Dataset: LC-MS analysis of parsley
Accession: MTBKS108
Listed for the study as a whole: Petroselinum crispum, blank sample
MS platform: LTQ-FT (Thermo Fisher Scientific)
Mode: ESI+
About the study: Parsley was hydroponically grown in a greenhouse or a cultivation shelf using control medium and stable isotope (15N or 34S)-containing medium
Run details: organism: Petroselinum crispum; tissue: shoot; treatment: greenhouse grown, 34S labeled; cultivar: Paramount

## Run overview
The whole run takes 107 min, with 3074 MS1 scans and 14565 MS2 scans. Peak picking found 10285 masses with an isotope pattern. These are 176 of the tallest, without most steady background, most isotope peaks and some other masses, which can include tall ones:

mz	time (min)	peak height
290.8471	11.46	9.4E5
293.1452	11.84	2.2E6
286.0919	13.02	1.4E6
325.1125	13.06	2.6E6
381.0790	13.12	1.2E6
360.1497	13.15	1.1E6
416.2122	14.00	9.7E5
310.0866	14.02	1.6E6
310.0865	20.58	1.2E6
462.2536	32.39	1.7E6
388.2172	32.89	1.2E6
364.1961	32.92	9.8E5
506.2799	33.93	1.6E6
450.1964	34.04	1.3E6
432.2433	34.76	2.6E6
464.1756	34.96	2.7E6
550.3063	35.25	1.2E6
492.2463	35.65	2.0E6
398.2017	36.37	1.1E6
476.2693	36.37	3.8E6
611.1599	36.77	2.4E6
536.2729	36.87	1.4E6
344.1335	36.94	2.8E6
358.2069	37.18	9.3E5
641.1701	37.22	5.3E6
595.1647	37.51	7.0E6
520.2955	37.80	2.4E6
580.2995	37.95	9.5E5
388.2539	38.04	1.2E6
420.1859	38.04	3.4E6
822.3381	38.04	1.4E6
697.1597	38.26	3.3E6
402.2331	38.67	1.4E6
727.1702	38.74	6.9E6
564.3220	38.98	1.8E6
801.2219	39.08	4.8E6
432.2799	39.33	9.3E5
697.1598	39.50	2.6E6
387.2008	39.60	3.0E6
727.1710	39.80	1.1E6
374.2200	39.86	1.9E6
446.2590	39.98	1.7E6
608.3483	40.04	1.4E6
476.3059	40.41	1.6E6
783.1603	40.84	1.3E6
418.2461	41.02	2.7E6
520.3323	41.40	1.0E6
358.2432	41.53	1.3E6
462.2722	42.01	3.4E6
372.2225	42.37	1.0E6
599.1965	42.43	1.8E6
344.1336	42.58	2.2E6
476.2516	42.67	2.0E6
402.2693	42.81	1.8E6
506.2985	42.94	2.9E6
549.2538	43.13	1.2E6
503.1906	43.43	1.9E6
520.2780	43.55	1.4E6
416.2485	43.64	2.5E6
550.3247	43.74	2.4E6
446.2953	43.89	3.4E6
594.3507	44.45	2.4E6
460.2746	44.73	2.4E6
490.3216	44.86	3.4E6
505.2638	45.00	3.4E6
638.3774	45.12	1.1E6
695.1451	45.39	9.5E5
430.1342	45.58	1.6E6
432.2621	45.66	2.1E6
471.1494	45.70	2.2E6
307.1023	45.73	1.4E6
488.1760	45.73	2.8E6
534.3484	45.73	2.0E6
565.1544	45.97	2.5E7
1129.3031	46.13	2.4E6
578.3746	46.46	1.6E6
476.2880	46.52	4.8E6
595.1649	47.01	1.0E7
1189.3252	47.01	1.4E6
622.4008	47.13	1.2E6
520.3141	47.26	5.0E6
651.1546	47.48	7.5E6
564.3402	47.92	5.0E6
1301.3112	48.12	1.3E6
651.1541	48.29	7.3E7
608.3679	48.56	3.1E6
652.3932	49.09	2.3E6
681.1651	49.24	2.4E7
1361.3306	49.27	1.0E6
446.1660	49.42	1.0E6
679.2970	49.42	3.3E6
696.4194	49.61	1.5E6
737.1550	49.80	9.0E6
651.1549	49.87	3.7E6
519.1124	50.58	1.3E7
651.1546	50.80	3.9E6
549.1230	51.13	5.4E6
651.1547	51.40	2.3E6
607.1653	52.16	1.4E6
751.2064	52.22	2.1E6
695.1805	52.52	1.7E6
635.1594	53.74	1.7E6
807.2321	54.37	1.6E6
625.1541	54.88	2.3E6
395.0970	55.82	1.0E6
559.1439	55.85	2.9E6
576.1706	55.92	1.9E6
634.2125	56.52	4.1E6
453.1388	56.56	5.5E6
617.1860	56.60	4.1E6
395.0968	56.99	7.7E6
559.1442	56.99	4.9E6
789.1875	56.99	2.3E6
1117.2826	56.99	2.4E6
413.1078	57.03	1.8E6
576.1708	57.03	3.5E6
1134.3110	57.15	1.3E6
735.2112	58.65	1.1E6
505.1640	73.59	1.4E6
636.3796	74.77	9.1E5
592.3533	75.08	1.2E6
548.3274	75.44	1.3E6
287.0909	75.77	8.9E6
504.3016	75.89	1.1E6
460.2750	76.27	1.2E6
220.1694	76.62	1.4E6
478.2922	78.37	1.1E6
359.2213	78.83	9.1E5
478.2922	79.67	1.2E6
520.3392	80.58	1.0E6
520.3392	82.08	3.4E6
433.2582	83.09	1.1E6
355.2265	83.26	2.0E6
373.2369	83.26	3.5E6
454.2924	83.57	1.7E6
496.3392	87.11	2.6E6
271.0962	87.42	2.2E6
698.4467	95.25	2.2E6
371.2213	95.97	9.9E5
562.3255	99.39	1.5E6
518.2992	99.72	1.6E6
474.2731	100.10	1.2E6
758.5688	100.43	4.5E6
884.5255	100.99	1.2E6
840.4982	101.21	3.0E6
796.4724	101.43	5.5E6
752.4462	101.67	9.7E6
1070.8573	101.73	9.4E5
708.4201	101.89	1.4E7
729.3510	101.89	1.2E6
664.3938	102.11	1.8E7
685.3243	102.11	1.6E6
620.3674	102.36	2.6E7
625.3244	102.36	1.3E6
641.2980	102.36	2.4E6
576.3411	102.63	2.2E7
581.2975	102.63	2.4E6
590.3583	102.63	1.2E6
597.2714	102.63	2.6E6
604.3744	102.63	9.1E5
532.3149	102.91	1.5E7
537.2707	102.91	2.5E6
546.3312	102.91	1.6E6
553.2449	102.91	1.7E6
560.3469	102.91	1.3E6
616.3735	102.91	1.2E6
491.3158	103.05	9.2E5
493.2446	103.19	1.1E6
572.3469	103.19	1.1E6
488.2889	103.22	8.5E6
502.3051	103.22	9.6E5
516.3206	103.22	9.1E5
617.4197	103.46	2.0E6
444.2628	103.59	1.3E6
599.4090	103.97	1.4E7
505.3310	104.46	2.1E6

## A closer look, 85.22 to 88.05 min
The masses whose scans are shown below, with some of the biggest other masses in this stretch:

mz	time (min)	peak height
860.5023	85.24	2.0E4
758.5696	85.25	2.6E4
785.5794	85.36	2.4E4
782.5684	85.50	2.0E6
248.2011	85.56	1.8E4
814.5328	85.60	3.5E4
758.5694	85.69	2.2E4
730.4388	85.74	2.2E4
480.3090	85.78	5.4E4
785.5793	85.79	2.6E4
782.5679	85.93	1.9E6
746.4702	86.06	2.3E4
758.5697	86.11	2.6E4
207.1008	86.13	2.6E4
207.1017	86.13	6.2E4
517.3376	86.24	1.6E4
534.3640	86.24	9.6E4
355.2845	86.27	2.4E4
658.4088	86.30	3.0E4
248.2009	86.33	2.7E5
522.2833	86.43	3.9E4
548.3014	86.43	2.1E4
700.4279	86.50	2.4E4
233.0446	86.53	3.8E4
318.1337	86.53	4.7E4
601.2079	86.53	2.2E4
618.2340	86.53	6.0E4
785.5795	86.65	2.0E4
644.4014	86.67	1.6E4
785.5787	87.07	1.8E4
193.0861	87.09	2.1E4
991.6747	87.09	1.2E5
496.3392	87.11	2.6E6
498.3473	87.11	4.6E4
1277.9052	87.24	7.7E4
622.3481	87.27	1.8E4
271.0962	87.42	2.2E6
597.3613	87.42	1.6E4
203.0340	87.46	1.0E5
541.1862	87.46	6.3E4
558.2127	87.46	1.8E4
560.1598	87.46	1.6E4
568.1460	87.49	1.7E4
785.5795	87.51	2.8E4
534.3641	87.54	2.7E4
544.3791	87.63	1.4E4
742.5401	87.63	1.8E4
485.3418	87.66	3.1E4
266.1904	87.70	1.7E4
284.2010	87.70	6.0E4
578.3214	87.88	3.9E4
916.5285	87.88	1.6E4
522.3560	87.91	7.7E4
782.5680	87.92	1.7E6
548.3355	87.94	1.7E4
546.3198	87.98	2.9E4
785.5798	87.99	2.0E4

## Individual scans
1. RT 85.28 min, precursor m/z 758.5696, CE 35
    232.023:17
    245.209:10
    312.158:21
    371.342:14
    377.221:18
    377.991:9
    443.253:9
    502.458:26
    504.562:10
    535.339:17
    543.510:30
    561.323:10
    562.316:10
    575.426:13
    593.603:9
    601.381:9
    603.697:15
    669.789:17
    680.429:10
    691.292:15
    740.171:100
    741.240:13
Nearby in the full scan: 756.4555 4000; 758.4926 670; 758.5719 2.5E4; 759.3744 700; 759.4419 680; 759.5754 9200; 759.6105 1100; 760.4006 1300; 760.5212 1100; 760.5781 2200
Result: Best ion formula, uncertain: C42H81NO8P+. Some main peaks are unassigned, so the spectrum may be mixed.

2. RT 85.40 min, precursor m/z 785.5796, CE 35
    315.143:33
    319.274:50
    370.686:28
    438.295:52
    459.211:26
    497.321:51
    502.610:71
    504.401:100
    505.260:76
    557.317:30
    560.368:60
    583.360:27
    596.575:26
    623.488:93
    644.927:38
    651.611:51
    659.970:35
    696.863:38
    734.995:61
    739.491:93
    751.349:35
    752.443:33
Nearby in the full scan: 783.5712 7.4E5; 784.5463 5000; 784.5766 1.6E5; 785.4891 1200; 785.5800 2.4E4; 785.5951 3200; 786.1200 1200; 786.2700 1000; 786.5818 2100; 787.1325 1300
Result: Best ion formula, uncertain: C43H82N2O8P+.

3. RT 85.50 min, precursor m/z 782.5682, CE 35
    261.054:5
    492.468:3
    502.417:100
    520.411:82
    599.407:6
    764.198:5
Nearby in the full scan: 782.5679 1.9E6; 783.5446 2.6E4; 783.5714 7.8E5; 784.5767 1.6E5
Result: A weak lead: PC 36:4, C44H80NO8P, [M+H]+.

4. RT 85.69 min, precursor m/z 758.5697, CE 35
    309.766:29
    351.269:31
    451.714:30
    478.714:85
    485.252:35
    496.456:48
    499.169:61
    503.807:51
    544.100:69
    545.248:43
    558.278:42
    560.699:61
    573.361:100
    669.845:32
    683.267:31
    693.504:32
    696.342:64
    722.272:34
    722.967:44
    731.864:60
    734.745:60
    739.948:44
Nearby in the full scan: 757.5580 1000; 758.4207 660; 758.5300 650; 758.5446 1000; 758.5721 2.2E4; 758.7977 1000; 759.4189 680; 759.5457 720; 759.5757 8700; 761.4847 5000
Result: Best ion formula, uncertain: C42H81NO8P+. Some main peaks are unassigned, so the spectrum may be mixed.

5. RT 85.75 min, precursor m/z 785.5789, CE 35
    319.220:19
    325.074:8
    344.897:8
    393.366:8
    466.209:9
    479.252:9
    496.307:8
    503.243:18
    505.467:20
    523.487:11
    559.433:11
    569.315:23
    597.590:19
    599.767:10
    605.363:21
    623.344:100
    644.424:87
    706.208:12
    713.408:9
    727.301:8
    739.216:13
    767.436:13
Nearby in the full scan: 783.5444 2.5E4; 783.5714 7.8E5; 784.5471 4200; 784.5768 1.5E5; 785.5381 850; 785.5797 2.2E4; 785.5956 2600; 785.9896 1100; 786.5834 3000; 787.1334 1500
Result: Best ion formula, uncertain: C43H82N2O8P+. Some main peaks are unassigned, so the spectrum may be mixed.

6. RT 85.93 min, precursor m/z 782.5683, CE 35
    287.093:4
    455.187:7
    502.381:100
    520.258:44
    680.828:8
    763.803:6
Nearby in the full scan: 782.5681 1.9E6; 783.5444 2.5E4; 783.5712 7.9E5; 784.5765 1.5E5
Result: A weak lead: PC 36:4, C44H80NO8P, [M+H]+.

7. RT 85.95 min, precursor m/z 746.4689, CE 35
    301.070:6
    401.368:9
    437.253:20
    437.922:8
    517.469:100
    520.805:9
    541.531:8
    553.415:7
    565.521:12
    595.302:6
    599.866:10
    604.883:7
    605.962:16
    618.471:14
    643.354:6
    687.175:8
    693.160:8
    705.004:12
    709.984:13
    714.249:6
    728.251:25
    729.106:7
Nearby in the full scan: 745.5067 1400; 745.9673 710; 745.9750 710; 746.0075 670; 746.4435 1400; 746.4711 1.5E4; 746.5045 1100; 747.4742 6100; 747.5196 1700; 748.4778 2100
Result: Tentative formulas, best first: C38H68NO13+, score 0.17.

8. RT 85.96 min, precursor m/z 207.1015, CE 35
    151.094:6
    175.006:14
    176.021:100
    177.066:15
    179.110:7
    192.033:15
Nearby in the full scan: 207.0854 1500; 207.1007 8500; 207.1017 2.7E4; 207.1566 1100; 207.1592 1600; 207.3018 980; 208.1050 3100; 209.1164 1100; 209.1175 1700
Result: Best ion formula, uncertain: C12H15O3+. The call may need more than this one scan. Some main peaks are unassigned, so the spectrum may be mixed.

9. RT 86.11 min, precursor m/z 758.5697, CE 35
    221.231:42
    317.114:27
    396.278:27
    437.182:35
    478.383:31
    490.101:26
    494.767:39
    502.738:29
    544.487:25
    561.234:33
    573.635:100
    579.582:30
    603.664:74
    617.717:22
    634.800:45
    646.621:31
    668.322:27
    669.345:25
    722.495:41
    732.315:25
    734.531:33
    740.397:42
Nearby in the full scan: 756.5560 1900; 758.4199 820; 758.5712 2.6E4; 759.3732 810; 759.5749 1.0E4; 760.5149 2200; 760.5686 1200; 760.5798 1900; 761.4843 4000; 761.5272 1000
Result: A weak lead: PC 34:2, C42H80NO8P, [M+H]+. Some main peaks are unassigned, so the spectrum may be mixed.

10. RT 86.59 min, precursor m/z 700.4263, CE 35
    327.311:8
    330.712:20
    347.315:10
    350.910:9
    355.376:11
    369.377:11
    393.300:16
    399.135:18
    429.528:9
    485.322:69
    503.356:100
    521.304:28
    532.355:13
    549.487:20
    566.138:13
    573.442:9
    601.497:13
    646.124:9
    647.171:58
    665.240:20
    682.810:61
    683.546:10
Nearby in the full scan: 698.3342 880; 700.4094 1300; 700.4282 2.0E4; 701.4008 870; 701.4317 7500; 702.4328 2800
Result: Best ion formula, uncertain: C36H62NO12+. Some main peaks are unassigned, so the spectrum may be mixed.

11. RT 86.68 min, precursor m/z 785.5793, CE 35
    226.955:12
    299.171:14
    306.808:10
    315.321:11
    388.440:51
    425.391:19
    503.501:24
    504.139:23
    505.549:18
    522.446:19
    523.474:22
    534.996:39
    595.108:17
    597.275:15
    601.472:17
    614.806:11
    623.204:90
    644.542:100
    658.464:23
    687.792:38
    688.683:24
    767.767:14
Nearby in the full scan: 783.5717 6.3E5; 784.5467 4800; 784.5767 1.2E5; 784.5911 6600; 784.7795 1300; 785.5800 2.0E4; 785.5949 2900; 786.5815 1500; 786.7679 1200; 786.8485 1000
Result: A weak lead: PE 38:4, C43H78NO8P, [M+NH4]+. Some main peaks are unassigned, so the spectrum may be mixed.

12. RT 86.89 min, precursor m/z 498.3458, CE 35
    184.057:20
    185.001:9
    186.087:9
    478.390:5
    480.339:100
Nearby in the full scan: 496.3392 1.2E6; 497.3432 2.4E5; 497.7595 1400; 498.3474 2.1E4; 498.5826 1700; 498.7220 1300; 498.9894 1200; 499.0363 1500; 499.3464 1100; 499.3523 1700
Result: Best ion formula, uncertain: C24H51NO7P+. The selected precursor is its M+2 isotope peak.

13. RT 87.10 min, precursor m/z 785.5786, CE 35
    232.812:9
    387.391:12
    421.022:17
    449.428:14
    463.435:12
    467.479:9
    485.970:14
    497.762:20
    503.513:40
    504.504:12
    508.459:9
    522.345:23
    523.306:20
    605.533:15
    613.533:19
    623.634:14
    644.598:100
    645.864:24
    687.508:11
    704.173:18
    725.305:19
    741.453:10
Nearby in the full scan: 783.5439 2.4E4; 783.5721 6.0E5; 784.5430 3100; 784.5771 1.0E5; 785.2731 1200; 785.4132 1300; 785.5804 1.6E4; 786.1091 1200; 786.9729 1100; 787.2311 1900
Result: Best ion formula, uncertain: C43H82N2O8P+.

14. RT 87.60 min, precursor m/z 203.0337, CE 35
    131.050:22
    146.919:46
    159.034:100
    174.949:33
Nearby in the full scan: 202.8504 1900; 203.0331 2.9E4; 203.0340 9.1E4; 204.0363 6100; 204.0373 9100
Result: Likely inorganic or metal-containing ion. A better scan would help confirm this.

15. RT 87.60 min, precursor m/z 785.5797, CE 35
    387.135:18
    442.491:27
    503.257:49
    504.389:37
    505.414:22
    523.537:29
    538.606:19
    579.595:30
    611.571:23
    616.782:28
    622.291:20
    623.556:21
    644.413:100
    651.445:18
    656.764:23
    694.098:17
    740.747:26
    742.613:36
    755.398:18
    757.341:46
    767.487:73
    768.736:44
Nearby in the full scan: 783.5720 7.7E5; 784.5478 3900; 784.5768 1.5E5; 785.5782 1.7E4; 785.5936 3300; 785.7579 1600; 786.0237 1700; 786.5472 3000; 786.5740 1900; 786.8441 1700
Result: Probably PE 38:4, C43H78NO8P, as [M+NH4]+.

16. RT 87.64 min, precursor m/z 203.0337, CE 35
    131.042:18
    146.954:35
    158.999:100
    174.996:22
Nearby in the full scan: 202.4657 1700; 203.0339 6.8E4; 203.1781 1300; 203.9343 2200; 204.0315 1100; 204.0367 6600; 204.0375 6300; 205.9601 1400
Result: Likely inorganic or metal-containing ion. A better scan would help confirm this.

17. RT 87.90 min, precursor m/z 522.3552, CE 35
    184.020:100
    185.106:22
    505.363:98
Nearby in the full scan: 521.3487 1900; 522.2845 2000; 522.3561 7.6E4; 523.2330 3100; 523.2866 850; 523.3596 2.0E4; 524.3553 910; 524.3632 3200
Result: Best ion formula, uncertain: C26H53NO7P+. A better scan would help confirm this. Some main peaks are unassigned, so the spectrum may be mixed.

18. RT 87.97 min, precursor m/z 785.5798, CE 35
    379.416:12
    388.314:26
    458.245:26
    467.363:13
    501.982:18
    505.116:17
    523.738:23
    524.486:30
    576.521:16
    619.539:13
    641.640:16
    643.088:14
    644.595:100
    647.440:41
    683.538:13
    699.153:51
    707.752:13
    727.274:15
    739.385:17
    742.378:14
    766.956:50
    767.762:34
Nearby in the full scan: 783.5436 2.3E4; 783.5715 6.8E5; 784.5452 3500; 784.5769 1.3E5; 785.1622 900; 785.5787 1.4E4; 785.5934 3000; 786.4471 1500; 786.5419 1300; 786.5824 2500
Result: Best ion formula, uncertain: C43H82N2O8P+. Some main peaks are unassigned, so the spectrum may be mixed.

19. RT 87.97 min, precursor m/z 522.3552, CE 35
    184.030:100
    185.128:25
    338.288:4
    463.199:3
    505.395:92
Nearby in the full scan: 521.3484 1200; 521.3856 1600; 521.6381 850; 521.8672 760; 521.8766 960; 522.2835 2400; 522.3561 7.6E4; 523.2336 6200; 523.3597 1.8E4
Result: Best ion formula, uncertain: C26H53NO7P+. A better scan would help confirm this. Some main peaks are unassigned, so the spectrum may be mixed.

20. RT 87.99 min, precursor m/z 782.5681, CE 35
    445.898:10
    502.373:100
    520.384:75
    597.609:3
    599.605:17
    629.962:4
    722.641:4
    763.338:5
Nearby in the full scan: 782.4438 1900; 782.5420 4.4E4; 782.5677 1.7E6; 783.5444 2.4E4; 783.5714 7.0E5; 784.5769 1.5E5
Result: Best ion formula, uncertain: C44H81NO8P+.

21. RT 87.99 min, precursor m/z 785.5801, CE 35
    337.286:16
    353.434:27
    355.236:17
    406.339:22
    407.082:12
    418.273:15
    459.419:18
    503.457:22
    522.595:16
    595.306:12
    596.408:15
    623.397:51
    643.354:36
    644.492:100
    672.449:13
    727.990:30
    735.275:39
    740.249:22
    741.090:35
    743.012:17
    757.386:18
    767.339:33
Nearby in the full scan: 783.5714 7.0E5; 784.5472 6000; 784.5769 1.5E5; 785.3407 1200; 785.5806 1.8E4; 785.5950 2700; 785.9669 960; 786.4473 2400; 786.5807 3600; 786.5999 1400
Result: Probably PE 38:4, C43H78NO8P, as [M+NH4]+. Some main peaks are unassigned, so the spectrum may be mixed.

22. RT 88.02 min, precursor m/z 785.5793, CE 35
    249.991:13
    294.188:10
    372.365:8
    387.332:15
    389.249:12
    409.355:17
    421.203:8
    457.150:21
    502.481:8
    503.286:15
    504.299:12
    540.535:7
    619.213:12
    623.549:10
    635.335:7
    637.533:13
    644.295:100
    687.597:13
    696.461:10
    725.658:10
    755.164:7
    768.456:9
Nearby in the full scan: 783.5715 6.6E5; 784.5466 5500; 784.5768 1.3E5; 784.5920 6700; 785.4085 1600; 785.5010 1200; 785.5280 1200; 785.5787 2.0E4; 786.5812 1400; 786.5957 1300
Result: Best ion formula, uncertain: C43H82N2O8P+. Some main peaks are unassigned, so the spectrum may be mixed.

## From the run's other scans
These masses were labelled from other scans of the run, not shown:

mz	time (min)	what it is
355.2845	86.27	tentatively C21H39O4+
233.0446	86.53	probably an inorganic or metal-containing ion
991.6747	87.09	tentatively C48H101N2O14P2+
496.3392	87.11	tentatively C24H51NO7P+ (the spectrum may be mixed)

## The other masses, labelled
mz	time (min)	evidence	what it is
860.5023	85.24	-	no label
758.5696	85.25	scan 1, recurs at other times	tentatively C42H81NO8P+ (the spectrum may be mixed) (perhaps background, or a peak's tail)
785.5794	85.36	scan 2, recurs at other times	tentatively C43H82N2O8P+ (perhaps background, or a peak's tail)
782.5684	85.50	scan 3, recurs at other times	tentatively PC 36:4, C44H80NO8P [M+H]+ (perhaps background, or a peak's tail)
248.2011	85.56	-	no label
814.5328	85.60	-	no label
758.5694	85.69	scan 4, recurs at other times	tentatively C42H81NO8P+ (the spectrum may be mixed) (perhaps background, or a peak's tail)
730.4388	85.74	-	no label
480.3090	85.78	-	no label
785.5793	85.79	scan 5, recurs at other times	tentatively C43H82N2O8P+ (the spectrum may be mixed) (perhaps background, or a peak's tail)
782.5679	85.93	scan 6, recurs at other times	tentatively PC 36:4, C44H80NO8P [M+H]+ (perhaps background, or a peak's tail)
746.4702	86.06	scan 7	no label
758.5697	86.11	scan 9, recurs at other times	tentatively PC 34:2, C42H80NO8P [M+H]+ (the spectrum may be mixed) (perhaps background, or a peak's tail)
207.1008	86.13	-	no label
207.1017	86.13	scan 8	tentatively C12H15O3+ (the spectrum may be mixed)
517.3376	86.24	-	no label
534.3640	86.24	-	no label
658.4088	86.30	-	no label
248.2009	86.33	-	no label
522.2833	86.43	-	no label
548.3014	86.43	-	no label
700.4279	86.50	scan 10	tentatively C36H62NO12+ (the spectrum may be mixed)
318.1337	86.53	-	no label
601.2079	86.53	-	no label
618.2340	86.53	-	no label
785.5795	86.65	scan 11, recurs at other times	tentatively PE 38:4, C43H78NO8P [M+NH4]+ (the spectrum may be mixed) (perhaps background, or a peak's tail)
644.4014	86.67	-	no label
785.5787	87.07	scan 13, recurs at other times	tentatively C43H82N2O8P+ (perhaps background, or a peak's tail)
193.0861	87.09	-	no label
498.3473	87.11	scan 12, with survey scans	probably an isotope peak of 496.3392
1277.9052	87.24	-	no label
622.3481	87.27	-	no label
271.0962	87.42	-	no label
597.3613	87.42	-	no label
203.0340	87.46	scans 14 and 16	probably an inorganic or metal-containing ion
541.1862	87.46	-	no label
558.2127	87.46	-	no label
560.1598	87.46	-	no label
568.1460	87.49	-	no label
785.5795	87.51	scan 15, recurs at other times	likely PE 38:4, C43H78NO8P [M+NH4]+ (perhaps background, or a peak's tail)
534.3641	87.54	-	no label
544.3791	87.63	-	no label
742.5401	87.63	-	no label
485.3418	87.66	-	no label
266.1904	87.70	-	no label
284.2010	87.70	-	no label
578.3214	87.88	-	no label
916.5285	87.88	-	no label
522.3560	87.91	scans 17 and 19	tentatively C26H53NO7P+ (the spectrum may be mixed)
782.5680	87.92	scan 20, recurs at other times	tentatively C44H81NO8P+ (perhaps background, or a peak's tail)
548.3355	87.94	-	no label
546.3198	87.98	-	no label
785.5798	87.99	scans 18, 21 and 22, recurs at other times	likely PE 38:4, C43H78NO8P [M+NH4]+ (the spectrum may be mixed) (perhaps background, or a peak's tail)